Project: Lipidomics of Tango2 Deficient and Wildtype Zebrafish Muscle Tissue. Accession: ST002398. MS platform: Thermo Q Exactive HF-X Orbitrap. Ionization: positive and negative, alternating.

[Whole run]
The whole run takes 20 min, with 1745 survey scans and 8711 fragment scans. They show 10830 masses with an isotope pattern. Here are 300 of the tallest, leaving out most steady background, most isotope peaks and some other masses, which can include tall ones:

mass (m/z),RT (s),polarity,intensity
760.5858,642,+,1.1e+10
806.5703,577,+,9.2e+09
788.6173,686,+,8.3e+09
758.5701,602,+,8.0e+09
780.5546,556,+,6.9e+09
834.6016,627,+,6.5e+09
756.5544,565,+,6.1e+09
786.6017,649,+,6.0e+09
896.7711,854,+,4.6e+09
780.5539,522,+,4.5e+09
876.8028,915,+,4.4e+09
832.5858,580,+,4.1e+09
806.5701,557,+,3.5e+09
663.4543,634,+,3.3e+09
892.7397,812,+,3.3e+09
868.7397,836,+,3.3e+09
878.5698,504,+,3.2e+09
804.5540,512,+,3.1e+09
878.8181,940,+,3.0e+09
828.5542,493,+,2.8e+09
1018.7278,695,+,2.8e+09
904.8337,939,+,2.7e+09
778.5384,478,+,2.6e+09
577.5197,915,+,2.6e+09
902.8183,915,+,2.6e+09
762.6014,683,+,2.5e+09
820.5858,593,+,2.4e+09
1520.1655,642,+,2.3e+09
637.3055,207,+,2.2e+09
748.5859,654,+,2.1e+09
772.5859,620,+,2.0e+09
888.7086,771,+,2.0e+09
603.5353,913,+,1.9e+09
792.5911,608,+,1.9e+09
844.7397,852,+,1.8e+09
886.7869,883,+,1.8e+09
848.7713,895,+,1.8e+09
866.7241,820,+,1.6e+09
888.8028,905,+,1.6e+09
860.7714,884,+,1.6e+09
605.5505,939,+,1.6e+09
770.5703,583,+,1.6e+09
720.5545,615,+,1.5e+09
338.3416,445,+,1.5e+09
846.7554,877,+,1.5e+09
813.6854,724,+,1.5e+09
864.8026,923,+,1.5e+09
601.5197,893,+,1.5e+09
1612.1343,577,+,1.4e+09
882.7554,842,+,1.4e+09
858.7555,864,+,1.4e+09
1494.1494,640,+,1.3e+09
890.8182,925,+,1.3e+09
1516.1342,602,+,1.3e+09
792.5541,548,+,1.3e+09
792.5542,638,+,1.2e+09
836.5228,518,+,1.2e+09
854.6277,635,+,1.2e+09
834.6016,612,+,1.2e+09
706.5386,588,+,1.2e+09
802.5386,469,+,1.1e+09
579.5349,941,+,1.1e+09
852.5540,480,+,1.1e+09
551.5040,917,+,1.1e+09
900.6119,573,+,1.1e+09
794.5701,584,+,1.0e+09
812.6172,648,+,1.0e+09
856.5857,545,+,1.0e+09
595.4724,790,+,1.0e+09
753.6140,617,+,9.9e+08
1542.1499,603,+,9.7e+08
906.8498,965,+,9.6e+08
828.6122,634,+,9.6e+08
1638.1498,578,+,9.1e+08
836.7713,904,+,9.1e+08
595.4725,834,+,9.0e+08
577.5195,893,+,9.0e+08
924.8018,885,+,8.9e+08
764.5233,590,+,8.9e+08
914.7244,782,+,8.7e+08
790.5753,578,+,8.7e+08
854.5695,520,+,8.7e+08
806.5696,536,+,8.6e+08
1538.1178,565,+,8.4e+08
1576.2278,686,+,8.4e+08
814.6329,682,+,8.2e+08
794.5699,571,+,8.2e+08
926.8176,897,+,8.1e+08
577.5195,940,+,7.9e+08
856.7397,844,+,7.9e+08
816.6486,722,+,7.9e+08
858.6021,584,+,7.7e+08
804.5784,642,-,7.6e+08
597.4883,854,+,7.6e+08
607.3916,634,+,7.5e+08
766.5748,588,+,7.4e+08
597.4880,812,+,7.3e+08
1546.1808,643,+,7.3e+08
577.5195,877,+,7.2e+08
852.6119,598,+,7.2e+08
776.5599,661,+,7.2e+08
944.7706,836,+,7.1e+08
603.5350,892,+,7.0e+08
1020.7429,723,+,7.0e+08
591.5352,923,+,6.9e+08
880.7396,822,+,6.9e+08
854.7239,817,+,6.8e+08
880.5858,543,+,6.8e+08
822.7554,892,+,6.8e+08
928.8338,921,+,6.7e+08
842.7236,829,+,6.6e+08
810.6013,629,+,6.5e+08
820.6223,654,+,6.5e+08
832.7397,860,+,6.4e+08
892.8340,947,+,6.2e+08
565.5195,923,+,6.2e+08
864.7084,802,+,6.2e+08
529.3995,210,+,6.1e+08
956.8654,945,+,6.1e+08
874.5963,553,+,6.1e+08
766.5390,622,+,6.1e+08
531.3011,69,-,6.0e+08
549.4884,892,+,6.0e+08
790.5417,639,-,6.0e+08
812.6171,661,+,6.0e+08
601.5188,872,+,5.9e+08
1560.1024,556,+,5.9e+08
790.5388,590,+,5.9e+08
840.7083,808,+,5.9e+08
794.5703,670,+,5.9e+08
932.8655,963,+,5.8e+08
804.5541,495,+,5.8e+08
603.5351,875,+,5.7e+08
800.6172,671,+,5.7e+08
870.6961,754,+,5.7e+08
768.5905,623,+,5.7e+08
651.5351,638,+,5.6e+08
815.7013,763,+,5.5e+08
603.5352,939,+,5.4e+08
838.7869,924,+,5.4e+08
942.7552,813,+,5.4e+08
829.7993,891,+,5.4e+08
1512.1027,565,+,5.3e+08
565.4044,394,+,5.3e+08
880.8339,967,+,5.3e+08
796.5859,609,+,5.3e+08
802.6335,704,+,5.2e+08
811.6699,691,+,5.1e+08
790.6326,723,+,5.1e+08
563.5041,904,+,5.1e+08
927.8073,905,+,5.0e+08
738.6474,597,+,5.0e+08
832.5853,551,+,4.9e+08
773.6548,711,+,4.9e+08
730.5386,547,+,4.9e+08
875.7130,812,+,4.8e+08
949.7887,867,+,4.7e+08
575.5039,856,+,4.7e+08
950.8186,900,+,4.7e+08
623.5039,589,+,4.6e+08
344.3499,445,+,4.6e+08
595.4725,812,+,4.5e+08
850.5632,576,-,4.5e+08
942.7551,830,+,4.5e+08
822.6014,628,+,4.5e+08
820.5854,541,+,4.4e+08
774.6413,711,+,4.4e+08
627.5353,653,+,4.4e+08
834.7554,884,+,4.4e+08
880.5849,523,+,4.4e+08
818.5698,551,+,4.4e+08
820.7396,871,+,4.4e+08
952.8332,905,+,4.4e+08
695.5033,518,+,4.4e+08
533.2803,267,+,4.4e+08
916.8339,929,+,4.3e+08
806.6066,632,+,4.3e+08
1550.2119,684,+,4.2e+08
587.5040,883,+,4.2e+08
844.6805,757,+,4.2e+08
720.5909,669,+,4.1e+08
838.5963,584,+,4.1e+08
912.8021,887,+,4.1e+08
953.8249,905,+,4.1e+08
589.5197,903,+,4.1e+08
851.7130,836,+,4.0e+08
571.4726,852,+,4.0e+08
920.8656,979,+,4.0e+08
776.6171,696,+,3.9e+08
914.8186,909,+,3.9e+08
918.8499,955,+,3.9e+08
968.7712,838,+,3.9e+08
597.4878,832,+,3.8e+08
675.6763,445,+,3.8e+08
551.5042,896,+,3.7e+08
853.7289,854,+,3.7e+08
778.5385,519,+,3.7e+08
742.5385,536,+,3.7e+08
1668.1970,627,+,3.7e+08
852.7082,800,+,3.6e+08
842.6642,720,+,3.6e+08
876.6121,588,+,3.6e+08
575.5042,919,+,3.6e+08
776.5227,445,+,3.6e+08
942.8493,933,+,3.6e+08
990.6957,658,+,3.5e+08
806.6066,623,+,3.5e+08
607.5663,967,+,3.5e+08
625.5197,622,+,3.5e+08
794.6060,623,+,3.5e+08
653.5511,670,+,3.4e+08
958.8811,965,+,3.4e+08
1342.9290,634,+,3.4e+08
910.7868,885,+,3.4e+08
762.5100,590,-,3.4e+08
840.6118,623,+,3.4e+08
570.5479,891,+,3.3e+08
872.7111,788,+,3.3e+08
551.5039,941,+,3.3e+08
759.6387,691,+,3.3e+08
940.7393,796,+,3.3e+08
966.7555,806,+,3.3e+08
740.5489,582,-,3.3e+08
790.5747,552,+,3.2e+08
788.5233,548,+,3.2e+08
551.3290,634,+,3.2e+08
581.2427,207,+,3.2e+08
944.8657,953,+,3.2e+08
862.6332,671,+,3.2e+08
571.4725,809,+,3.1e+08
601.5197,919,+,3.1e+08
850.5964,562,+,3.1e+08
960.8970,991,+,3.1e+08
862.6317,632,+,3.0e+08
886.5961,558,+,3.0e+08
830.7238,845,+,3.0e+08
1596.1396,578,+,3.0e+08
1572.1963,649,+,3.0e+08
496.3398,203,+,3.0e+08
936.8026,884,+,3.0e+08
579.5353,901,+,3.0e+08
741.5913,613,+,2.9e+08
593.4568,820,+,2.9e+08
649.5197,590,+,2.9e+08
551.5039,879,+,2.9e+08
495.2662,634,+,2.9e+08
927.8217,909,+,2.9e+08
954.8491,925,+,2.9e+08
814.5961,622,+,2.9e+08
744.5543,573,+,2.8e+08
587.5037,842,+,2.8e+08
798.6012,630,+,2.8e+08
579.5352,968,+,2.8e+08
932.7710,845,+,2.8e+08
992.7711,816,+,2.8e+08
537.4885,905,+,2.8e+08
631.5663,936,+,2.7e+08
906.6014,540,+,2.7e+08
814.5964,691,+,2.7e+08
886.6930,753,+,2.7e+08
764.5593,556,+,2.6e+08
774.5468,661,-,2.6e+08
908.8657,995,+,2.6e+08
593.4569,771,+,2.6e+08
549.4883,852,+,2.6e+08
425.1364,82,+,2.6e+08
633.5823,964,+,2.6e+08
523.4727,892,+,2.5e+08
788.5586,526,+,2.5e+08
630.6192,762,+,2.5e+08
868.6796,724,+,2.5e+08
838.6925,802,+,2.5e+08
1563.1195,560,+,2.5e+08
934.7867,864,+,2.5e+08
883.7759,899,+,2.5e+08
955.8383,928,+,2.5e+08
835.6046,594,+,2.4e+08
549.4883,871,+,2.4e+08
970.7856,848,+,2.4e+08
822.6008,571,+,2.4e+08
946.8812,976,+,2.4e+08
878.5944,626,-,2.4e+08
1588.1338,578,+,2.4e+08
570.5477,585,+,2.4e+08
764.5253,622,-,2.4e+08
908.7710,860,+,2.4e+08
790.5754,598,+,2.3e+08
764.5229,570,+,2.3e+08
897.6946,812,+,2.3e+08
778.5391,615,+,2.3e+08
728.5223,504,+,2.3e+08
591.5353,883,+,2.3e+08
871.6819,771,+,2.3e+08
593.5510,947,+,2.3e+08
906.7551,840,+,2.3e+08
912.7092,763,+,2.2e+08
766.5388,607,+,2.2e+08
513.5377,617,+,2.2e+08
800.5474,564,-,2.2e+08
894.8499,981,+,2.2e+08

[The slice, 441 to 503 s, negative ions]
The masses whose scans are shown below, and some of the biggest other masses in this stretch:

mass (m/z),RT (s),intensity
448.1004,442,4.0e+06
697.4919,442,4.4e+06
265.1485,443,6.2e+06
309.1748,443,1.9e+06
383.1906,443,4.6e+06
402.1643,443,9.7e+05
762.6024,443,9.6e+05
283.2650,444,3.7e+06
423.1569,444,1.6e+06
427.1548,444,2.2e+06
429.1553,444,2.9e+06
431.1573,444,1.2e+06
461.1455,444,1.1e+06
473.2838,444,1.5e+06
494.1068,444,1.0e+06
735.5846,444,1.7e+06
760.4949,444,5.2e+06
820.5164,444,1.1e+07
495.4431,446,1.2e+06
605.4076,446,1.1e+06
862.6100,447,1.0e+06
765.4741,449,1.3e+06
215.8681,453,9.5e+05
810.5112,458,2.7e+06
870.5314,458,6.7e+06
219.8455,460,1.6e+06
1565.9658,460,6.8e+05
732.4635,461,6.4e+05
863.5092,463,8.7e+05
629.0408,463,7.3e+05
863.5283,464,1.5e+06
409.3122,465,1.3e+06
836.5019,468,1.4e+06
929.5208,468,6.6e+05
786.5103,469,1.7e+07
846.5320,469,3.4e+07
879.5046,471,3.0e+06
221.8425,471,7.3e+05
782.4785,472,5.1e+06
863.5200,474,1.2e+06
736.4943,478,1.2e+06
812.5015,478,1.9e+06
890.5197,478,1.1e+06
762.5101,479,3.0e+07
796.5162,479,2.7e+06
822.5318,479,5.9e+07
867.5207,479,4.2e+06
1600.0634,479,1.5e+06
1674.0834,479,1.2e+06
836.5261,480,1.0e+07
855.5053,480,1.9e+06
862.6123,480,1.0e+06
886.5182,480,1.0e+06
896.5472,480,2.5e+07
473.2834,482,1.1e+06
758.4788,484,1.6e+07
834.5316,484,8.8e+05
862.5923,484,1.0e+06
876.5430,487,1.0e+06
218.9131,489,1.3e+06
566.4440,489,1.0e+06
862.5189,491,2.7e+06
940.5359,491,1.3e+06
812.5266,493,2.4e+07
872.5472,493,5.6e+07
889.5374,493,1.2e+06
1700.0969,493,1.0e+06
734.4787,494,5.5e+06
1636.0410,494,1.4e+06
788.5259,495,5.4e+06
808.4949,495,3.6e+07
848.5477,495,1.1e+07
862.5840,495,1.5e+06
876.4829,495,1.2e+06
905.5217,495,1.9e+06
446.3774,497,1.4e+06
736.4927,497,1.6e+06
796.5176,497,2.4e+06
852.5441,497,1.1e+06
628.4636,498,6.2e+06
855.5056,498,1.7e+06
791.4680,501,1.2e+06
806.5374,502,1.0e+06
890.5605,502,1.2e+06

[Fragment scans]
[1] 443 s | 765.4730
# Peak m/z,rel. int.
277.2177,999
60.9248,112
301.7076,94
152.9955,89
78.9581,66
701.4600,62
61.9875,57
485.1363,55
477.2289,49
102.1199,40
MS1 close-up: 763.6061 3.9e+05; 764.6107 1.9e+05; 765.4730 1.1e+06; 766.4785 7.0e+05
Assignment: phosphatidylglycerol (or its isomer BMP); PG 18:3_18:3; C42H71O10P; [M-H]-. Double-bond positions are not determined.
Peaks:
- 152.9955: C3H6O5P-
- 277.2177: C18H29O2-
- 477.2289: C22H38O9P-
- 701.4600: C41H66O7P- loss of CH2O2 + H2O

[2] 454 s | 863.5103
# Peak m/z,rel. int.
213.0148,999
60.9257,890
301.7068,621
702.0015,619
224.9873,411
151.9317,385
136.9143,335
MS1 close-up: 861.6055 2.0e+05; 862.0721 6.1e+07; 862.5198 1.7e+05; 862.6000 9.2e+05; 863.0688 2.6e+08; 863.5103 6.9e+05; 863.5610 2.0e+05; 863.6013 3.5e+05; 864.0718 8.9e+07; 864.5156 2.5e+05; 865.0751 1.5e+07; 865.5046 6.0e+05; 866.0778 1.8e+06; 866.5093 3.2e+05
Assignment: Best ion formula, uncertain: C47H76O12P-. Another ion of the same compound would help confirm this. The spectrum may be mixed.

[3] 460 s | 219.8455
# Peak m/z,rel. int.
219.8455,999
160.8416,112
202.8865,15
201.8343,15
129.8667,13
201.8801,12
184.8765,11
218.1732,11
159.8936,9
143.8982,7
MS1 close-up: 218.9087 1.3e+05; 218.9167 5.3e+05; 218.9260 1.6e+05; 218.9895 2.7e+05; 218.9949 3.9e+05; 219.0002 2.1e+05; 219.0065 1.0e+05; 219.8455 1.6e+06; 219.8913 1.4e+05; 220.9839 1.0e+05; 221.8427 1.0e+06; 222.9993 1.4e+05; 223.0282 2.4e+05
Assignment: Likely inorganic or metal-containing ion.

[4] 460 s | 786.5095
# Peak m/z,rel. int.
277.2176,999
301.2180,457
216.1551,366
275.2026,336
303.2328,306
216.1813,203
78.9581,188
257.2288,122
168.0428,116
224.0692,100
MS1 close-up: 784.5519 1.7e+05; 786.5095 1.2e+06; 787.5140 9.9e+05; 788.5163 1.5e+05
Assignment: Ion C45H73NO8P-, likely [M-H]- of C45H74NO8P; structure open. Class: Glycerophospholipids.
Structure candidates for C45H74NO8P [M-H]-, most likely first:
- 18% CCC=CCC=CCC=CCC=CCC=CCCCC(=O)OC(COC(=O)CCCCC=CCC=CCC=CCCCCC)COP(=O)(O)OCCN(C)C
- 17% CCC=CCC=CCC=CCC=CCC=CCCCC(=O)OCC(COP(=O)(O)OCCN(C)C)OC(=O)CCCCCCCC=CCC=CCC=CCC
- 65% none of these
Peaks:
- 168.0428: C8H8O4-•
- 224.0692: C11H12O5-•
- 257.2288: C19H29-
- 275.2026: C18H27O2-
- 277.2176: C18H29O2-
- 301.2180: C20H29O2-

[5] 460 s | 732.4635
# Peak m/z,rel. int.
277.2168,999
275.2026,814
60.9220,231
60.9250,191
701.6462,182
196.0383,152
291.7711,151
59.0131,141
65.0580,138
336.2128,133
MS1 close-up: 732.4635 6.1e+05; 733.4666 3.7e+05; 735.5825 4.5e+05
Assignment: phosphatidylethanolamine; PE 18:3_18:4; C41H68NO8P; [M-H]-.
Peaks:
- 196.0383: C5H11NO5P-
- 275.2026: C18H27O2-

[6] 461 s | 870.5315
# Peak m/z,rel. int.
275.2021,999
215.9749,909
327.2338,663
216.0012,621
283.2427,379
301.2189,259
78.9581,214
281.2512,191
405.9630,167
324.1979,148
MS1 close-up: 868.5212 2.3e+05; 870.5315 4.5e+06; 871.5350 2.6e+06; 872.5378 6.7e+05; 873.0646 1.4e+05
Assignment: Best ion formula, uncertain: C49H77NO10P-. This scan alone may not settle the call.

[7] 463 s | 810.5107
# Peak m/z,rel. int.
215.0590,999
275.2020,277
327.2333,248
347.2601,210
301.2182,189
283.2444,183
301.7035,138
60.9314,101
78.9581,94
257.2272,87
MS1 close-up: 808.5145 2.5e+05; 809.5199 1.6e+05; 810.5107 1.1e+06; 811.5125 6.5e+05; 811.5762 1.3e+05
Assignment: Best ion formula, uncertain: C47H73NO8P-. Another ion of the same compound would help confirm this.
Peaks:
- 215.0590: C12H9NO3-•
- 275.2020: C18H27O2-
- 283.2444: C21H31-
- 301.2182: C20H29O2-
- 327.2333: C22H31O2-
- 347.2601: C22H35O3-

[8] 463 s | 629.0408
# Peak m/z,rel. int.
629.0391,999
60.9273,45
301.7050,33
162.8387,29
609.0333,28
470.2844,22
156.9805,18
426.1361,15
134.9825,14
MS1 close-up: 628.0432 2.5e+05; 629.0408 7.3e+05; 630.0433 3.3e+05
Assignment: Likely inorganic or metal-containing ion.

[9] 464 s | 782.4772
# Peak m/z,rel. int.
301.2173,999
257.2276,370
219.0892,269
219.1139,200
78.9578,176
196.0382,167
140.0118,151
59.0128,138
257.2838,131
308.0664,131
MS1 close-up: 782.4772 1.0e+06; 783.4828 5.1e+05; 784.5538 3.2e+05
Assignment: The fragments point to phosphatidylethanolamine: PE 20:5_20:5, C45H70NO8P, [M-H]-. Double-bond positions are not determined.
Peaks:
- 140.0118: C2H7NO4P-
- 196.0382: C5H11NO5P-
- 257.2276: C19H29-

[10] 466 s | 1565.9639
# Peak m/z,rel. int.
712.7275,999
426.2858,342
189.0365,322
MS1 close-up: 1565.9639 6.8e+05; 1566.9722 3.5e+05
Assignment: Best ion formula, uncertain: C90H139N2O16P2-. Another ion of the same compound would help confirm this. Some main peaks are unassigned, so the spectrum may be mixed.

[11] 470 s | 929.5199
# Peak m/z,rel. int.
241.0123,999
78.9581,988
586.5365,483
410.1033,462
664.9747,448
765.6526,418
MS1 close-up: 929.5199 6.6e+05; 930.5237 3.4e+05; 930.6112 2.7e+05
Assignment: Tentatively the lipid PI 42:10 (C51H79O13P, [M-H]-).
Peaks:
- 241.0123: C6H10O8P-
- 410.1033: C22H18O8-•
- 586.5365: C39H70O3-•

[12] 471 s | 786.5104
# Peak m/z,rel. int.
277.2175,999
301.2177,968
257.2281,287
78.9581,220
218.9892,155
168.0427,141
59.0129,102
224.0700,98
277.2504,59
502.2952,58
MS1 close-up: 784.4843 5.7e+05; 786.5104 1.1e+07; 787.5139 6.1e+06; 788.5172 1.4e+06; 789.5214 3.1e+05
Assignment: Ion C45H73NO8P-, likely [M-H]- of C45H74NO8P; structure open.
Structure candidates for C45H74NO8P [M-H]-, most likely first:
- 18% CCC=CCC=CCC=CCC=CCC=CCCCC(=O)OC(COC(=O)CCCCC=CCC=CCC=CCCCCC)COP(=O)(O)OCCN(C)C
- 17% CCC=CCC=CCC=CCC=CCC=CCCCC(=O)OCC(COP(=O)(O)OCCN(C)C)OC(=O)CCCCCCCC=CCC=CCC=CCC
- 65% none of these
Peaks:
- 168.0427: C8H8O4-•
- 224.0700: C7H15NO5P-
- 257.2281: C19H29-
- 277.2175: C18H29O2-
- 301.2177: C20H29O2-
- 502.2952: C25H45NO7P-

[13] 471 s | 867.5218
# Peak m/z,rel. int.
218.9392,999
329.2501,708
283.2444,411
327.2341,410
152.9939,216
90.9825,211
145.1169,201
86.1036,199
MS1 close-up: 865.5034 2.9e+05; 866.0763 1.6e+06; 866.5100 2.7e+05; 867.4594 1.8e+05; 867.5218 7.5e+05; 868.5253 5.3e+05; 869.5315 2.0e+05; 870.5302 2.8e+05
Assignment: Best ion formula, uncertain: C50H76O10P-. Some main peaks are unassigned, so the spectrum may be mixed.

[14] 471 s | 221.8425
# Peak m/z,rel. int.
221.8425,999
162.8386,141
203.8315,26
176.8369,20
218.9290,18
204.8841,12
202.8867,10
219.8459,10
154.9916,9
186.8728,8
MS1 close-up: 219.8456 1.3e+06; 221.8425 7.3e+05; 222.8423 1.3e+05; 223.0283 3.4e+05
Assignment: Likely inorganic or metal-containing ion.

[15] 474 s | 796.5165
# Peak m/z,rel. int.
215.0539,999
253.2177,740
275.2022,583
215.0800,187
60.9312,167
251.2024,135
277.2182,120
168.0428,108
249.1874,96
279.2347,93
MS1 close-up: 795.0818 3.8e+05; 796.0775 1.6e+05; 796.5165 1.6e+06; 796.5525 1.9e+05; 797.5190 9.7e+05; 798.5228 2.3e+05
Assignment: Best ion formula, uncertain: C43H75NO10P-. This scan alone may not settle the call.
Peaks:
- 168.0428: C8H8O4-•
- 215.0800: C9H13NO5-•
- 249.1874: C16H25O2-
- 251.2024: C16H27O2-
- 253.2177: C16H29O2-
- 275.2022: C18H27O2-
- 277.2182: C18H29O2-
- 279.2347: C18H31O2-

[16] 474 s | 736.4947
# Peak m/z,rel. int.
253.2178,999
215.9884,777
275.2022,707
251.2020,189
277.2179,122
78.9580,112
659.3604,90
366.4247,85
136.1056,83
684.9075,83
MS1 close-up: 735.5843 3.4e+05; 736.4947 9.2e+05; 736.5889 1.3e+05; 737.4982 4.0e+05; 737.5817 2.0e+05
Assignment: Ion C41H71NO8P-, likely [M-H]- of C41H72NO8P; structure open. Class: Glycerophospholipids.
Structure candidates for C41H72NO8P [M-H]-, most likely first:
- 25% CCC=CCC=CCC=CCC=CCCCCC(=O)OC(COC(=O)CCCCCCCC=CCCCCCC)COP(=O)(O)OCCN(C)C
- 12% CCC=CCC=CCC=CCC=CCCCCC(=O)OCC(COP(=O)(O)OCCN(C)C)OC(=O)CCCCCCCC=CCCCCCC
- 63% none of these
Peaks:
- 251.2020: C16H27O2-
- 253.2178: C16H29O2-
- 275.2022: C18H27O2-
- 277.2179: C18H29O2-

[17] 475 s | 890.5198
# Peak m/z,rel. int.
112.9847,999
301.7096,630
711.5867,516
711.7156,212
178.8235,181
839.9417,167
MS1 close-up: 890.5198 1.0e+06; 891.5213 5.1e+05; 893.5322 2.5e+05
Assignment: Best ion formula, uncertain: C48H77NO12P-. This scan alone may not settle the call. Some main peaks are unassigned, so the spectrum may be mixed.

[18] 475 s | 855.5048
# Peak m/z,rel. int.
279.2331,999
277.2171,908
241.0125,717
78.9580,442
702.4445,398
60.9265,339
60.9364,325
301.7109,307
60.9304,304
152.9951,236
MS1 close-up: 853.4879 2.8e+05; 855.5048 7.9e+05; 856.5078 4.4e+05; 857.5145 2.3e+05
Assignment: phosphatidylinositol; PI 18:2_18:3; C45H77O13P; [M-H]-.
Peaks:
- 241.0125: C6H10O8P-
- 702.4445: C44H63O5P-•

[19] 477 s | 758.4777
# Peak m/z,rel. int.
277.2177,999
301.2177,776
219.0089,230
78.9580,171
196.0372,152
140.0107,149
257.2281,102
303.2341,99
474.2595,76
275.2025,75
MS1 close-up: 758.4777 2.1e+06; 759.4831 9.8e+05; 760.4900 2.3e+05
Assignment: Ion C43H69NO8P-, likely [M-H]- of C43H70NO8P; structure open. Class: Glycerophospholipids.
Peaks:
- 257.2281: C19H29-
- 275.2025: C18H27O2-
- 277.2177: C18H29O2-
- 301.2177: C20H29O2-
- 303.2341: C20H31O2-

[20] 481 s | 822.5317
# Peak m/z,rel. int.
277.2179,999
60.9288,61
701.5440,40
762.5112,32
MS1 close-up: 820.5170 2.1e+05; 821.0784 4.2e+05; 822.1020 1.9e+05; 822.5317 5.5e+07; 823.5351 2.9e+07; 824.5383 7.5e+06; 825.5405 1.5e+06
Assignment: Fragments are those of a phosphatidylcholine. Mass fits PC 18:3_18:3, C44H76NO8P, as [M+HCOO]-.
Peaks:
- 277.2179: C18H29O2-

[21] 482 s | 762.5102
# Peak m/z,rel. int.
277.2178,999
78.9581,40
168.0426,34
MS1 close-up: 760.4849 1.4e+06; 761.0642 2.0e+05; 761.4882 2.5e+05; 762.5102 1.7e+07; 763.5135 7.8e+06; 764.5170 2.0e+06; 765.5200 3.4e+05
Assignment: Ion C43H73NO8P-, likely [M-H]- of C43H74NO8P; structure open. Class: Glycerophospholipids.
Structure candidates for C43H74NO8P [M-H]-, most likely first:
- 11% CCC=CCC=CCC=CCCCCCCCC(=O)OCC(COP(=O)(O)OCCN(C)C)OC(=O)CCCCC=CCC=CCC=CCCCCC
- 89% none of these
Peaks:
- 277.2178: C18H29O2-

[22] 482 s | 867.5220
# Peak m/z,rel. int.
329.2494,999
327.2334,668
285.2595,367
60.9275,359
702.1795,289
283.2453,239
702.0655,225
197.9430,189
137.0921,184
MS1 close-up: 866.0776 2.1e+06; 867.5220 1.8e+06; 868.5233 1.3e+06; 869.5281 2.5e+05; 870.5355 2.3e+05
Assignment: Ion C50H76O10P-, likely [M-H]- of C50H77O10P; structure open. Class: Glycerophospholipids.
Peaks:
- 283.2453: C21H31-
- 285.2595: C21H33-
- 327.2334: C22H31O2-
- 329.2494: C22H33O2-

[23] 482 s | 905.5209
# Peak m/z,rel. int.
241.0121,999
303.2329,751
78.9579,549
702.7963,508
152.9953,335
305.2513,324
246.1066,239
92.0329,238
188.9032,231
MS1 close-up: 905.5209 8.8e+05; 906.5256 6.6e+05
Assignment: Lipid: PI 20:4_20:4 (C49H79O13P, [M-H]-).
Peaks:
- 241.0121: C6H10O8P-
- 246.1066: C18H14O-•

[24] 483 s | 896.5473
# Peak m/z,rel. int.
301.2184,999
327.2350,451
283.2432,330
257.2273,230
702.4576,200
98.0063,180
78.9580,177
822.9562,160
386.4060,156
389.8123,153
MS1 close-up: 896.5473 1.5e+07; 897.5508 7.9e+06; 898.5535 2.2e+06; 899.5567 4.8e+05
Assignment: Best ion formula, uncertain: C51H79NO10P-. Another ion of the same compound would help confirm this.

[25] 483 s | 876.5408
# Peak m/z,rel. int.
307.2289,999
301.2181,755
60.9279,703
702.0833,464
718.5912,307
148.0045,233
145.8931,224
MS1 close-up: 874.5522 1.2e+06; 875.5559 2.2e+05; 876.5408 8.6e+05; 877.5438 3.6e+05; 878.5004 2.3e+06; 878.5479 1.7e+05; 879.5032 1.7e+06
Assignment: Best ion formula, uncertain: C48H79NO11P-.
Peaks:
- 301.2181: C20H29O2-
- 307.2289: C19H31O3-

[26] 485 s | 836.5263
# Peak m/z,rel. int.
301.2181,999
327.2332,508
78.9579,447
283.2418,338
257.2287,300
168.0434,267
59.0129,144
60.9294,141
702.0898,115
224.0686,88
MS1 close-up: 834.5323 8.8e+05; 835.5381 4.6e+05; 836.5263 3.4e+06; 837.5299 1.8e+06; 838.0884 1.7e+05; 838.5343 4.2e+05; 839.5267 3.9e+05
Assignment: Ion C49H75NO8P-, likely [M-H]- of C49H76NO8P; structure open. Class: Glycerophospholipids.
Peaks:
- 168.0434: C4H11NO4P-
- 257.2287: C19H29-
- 301.2181: C20H29O2-
- 327.2332: C22H31O2-

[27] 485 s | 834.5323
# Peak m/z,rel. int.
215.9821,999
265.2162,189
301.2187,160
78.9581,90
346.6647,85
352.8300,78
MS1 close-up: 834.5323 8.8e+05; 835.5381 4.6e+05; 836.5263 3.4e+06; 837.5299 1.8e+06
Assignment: Best ion formula, uncertain: C46H77NO10P-. This scan alone may not settle the call.

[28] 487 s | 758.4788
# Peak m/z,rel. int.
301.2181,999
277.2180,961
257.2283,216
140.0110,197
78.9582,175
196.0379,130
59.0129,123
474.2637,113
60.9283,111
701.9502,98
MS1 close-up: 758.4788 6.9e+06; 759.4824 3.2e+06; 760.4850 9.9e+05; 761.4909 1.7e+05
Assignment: [M-H]- of PE 18:3_20:5, C43H70NO8P (rule-based lipid annotation).
Peaks:
- 196.0379: C5H11NO5P-
- 257.2283: C19H29-
- 277.2180: C18H29O2-
- 301.2181: C20H29O2-
- 474.2637: C23H41NO7P-

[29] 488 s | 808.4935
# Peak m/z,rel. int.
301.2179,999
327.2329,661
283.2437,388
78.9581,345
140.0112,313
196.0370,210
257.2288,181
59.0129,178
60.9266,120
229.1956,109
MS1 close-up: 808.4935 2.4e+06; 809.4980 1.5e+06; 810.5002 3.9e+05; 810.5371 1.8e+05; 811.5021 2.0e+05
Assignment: [M-H]- of PE 20:5_22:6, C47H72NO8P (rule-based lipid annotation).
Peaks:
- 140.0112: C6H4O4-•
- 257.2288: C19H29-
- 283.2437: C21H31-
- 301.2179: C20H29O2-
- 327.2329: C15H36O5P-

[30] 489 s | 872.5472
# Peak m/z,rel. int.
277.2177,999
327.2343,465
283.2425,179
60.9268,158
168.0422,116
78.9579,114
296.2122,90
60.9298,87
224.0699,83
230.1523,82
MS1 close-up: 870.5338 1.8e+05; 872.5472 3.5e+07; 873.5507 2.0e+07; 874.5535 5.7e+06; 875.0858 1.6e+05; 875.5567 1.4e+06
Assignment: Ion C49H79NO10P-, likely [M+HCOO]- of C48H78NO8P; structure open. Class: Glycerophospholipids.
Peaks:
- 224.0699: C7H15NO5P-
- 277.2177: C18H29O2-
- 327.2343: C22H31O2-

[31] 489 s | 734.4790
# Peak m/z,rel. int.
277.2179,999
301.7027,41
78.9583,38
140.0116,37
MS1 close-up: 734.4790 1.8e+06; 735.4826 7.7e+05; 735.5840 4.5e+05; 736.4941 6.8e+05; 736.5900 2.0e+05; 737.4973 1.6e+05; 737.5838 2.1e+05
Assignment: [M-H]- of PE 18:3_18:3, C41H70NO8P (rule-based lipid annotation).
Peaks:
- 277.2179: C18H29O2-

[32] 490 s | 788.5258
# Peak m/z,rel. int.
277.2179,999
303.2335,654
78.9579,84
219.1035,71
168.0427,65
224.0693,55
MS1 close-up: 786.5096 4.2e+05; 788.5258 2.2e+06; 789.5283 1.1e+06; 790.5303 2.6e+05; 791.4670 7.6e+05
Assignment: Best ion formula, uncertain: C45H75NO8P-. Another ion of the same compound would help confirm this.
Peaks:
- 219.1035: C13H15O3-
- 224.0693: C7H15NO5P-
- 277.2179: C18H29O2-
- 303.2335: C20H31O2-

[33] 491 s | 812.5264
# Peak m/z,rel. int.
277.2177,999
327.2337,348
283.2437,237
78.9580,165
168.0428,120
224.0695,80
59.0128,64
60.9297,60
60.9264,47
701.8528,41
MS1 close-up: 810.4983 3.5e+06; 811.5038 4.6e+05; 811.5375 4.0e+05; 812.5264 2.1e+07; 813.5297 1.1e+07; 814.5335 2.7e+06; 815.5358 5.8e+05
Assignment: Ion C47H75NO8P-, likely [M-H]- of C47H76NO8P; structure open.
Structure candidates for C47H76NO8P [M-H]-, most likely first:
- 14% CCC=CCC=CCC=CCC=CCC=CCC=CCCC(=O)OC(COC(=O)CCCCCCCC=CCC=CCC=CCC)COP(=O)(O)OCCN(C)C
- 11% CCC=CCC=CCC=CCC=CCC=CCC=CCCC(=O)OCC(COP(=O)(O)OCCN(C)C)OC(=O)CCCCCCCC=CCC=CCC=CCC
- 75% none of these
Peaks:
- 168.0428: C8H8O4-•
- 224.0695: C7H15NO5P-
- 277.2177: C18H29O2-
- 283.2437: C21H31-
- 327.2337: C22H31O2-

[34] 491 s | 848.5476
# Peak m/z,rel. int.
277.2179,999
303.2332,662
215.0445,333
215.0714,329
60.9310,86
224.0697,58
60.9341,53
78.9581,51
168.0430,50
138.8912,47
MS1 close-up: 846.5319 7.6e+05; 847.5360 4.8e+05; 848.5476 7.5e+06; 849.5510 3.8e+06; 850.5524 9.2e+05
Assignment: Ion C47H79NO10P-, likely [M+HCOO]- of C46H78NO8P; structure open. Class: Glycerophospholipids. This scan alone may not settle the call.
Peaks:
- 168.0430: C4H11NO4P-
- 215.0445: C8H9NO6-•
- 215.0714: C13H11O3-
- 224.0697: C7H15NO5P-
- 277.2179: C18H29O2-
- 303.2332: C20H31O2-

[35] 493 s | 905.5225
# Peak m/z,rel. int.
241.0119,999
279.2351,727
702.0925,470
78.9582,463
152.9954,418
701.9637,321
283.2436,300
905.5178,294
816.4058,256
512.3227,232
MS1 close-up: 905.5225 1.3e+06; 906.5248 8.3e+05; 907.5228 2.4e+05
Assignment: Best ion formula, uncertain: C49H78O13P-. This scan alone may not settle the call.

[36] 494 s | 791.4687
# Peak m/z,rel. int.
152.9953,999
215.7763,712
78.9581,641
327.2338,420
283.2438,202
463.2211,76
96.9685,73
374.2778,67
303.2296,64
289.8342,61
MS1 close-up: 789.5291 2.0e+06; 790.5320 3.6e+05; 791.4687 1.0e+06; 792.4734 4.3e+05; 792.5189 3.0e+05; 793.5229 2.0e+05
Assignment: [M-H]- of PA 22:6_22:6, C47H69O8P (rule-based lipid annotation). Double-bond positions are not determined.
Peaks:
- 283.2438: C21H31-
- 327.2338: C22H31O2-

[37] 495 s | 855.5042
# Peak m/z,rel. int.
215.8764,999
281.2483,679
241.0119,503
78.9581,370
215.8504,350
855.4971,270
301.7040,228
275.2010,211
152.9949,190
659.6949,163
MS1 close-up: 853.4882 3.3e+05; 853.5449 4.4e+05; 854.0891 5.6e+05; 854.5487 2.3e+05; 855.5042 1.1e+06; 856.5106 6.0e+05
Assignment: Lipid: PI 18:1_18:4 (C45H77O13P, [M-H]-).
Peaks:
- 241.0119: C6H10O8P-
- 855.4971: C45H76O13P- (precursor)

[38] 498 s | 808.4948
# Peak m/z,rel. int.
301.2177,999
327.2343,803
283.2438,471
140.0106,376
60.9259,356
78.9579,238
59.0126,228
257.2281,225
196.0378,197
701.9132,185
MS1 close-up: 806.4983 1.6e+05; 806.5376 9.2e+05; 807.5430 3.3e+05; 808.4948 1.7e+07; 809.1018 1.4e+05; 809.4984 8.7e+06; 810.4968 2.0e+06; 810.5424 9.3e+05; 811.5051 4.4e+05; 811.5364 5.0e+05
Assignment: [M-H]- of PE 20:5_22:6, C47H72NO8P (rule-based lipid annotation).
Peaks:
- 196.0378: C9H8O5-•
- 257.2281: C19H29-
- 283.2438: C21H31-
- 301.2177: C20H29O2-
- 327.2343: C22H31O2-

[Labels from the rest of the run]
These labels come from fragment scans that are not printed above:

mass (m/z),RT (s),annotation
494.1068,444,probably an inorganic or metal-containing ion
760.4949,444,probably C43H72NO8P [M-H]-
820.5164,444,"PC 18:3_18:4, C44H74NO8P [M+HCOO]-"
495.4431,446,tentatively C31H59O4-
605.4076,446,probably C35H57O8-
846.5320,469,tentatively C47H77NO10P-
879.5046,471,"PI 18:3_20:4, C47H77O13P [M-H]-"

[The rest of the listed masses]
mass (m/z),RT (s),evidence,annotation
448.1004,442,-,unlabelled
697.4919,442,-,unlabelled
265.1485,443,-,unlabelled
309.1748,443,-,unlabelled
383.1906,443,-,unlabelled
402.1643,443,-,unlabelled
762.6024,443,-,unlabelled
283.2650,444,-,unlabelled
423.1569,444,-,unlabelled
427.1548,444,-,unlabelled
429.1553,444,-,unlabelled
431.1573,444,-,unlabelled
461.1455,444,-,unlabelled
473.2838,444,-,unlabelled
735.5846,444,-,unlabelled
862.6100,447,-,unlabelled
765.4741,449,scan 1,"PG 18:3_18:3 or its isomer BMP, C42H71O10P [M-H]-"
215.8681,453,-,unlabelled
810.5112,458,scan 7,tentatively C47H73NO8P-
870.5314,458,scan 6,tentatively C49H77NO10P-
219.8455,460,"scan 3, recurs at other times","probably an inorganic or metal-containing ion (perhaps background, or a peak's tail)"
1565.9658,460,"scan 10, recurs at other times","tentatively C90H139N2O16P2- (the spectrum may be mixed) (perhaps background, or a peak's tail)"
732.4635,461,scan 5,"PE 18:3_18:4, C41H68NO8P [M-H]-"
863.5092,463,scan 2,tentatively C47H76O12P- (the spectrum may be mixed)
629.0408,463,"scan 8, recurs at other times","probably an inorganic or metal-containing ion (perhaps background, or a peak's tail)"
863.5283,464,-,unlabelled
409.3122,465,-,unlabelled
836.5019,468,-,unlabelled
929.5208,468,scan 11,"tentatively PI 42:10, C51H79O13P [M-H]-"
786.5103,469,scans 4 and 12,probably C45H74NO8P [M-H]-
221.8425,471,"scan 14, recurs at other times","probably an inorganic or metal-containing ion (perhaps background, or a peak's tail)"
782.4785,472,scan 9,"PE 20:5_20:5, C45H70NO8P [M-H]-"
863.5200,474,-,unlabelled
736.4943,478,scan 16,probably C41H72NO8P [M-H]-
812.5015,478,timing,probably [M+Cl]- of the molecule that gives 822.5318 (PC 18:3_18:3)
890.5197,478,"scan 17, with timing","tentatively C48H77NO12P- (the spectrum may be mixed), though it may just be [M+HCOO+HCOONa]- of the molecule that gives 822.5318 (PC 18:3_18:3)"
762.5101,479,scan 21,probably C43H74NO8P [M-H]-
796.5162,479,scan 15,tentatively C43H75NO10P-
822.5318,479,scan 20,"PC 18:3_18:3, C44H76NO8P [M+HCOO]-"
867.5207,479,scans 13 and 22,probably C50H77O10P [M-H]-
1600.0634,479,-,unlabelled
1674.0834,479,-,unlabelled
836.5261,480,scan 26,probably C49H76NO8P [M-H]-
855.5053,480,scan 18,"PI 18:2_18:3, C45H77O13P [M-H]-"
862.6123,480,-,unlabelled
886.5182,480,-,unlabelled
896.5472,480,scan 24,tentatively C51H79NO10P-
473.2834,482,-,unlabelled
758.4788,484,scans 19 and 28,"PE 18:3_20:5, C43H70NO8P [M-H]-"
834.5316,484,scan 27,tentatively C46H77NO10P-
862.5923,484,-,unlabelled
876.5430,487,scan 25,tentatively C48H79NO11P-
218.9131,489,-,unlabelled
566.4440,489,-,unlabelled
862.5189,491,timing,probably [M+Cl]- of the molecule that gives 872.5472 (C48H78NO8P)
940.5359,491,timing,probably [M+HCOO+HCOONa]- of the molecule that gives 872.5472 (C48H78NO8P)
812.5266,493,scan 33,probably C47H76NO8P [M-H]-
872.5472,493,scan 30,probably C48H78NO8P [M+HCOO]-
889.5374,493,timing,probably [M+NO3]- of the molecule that gives 872.5472 (C48H78NO8P)
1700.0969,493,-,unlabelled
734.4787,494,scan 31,"PE 18:3_18:3, C41H70NO8P [M-H]-"
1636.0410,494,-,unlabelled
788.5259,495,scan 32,tentatively C45H75NO8P-
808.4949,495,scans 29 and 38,"PE 20:5_22:6, C47H72NO8P [M-H]-"
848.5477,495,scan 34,probably C46H78NO8P [M+HCOO]-
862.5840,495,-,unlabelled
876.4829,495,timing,probably [M-H+HCOONa]- of the molecule that gives 808.4949 (PE 20:5_22:6)
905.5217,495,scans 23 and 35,"PI 20:4_20:4, C49H79O13P [M-H]-"
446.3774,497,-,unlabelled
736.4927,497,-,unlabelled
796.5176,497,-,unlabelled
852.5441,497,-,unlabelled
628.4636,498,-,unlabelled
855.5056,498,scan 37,"PI 18:1_18:4, C45H77O13P [M-H]-"
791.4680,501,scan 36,"PA 22:6_22:6, C47H69O8P [M-H]-"
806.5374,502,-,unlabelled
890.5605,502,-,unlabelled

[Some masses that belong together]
- At 479 s, 2 masses probably come from one molecule, PC 18:3_18:3 (C44H76NO8P): 822.5318 [M+HCOO]- and 812.5015 [M+Cl]-.
- At 493 s, 4 masses probably come from one molecule, C48H78NO8P: 872.5472 [M+HCOO]-, 862.5189 [M+Cl]-, 889.5374 [M+NO3]- and 940.5359 [M+HCOO+HCOONa]-.
- At 495 s, 2 masses probably come from one molecule, PE 20:5_22:6 (C47H72NO8P): 808.4949 [M-H]- and 876.4829 [M-H+HCOONa]-.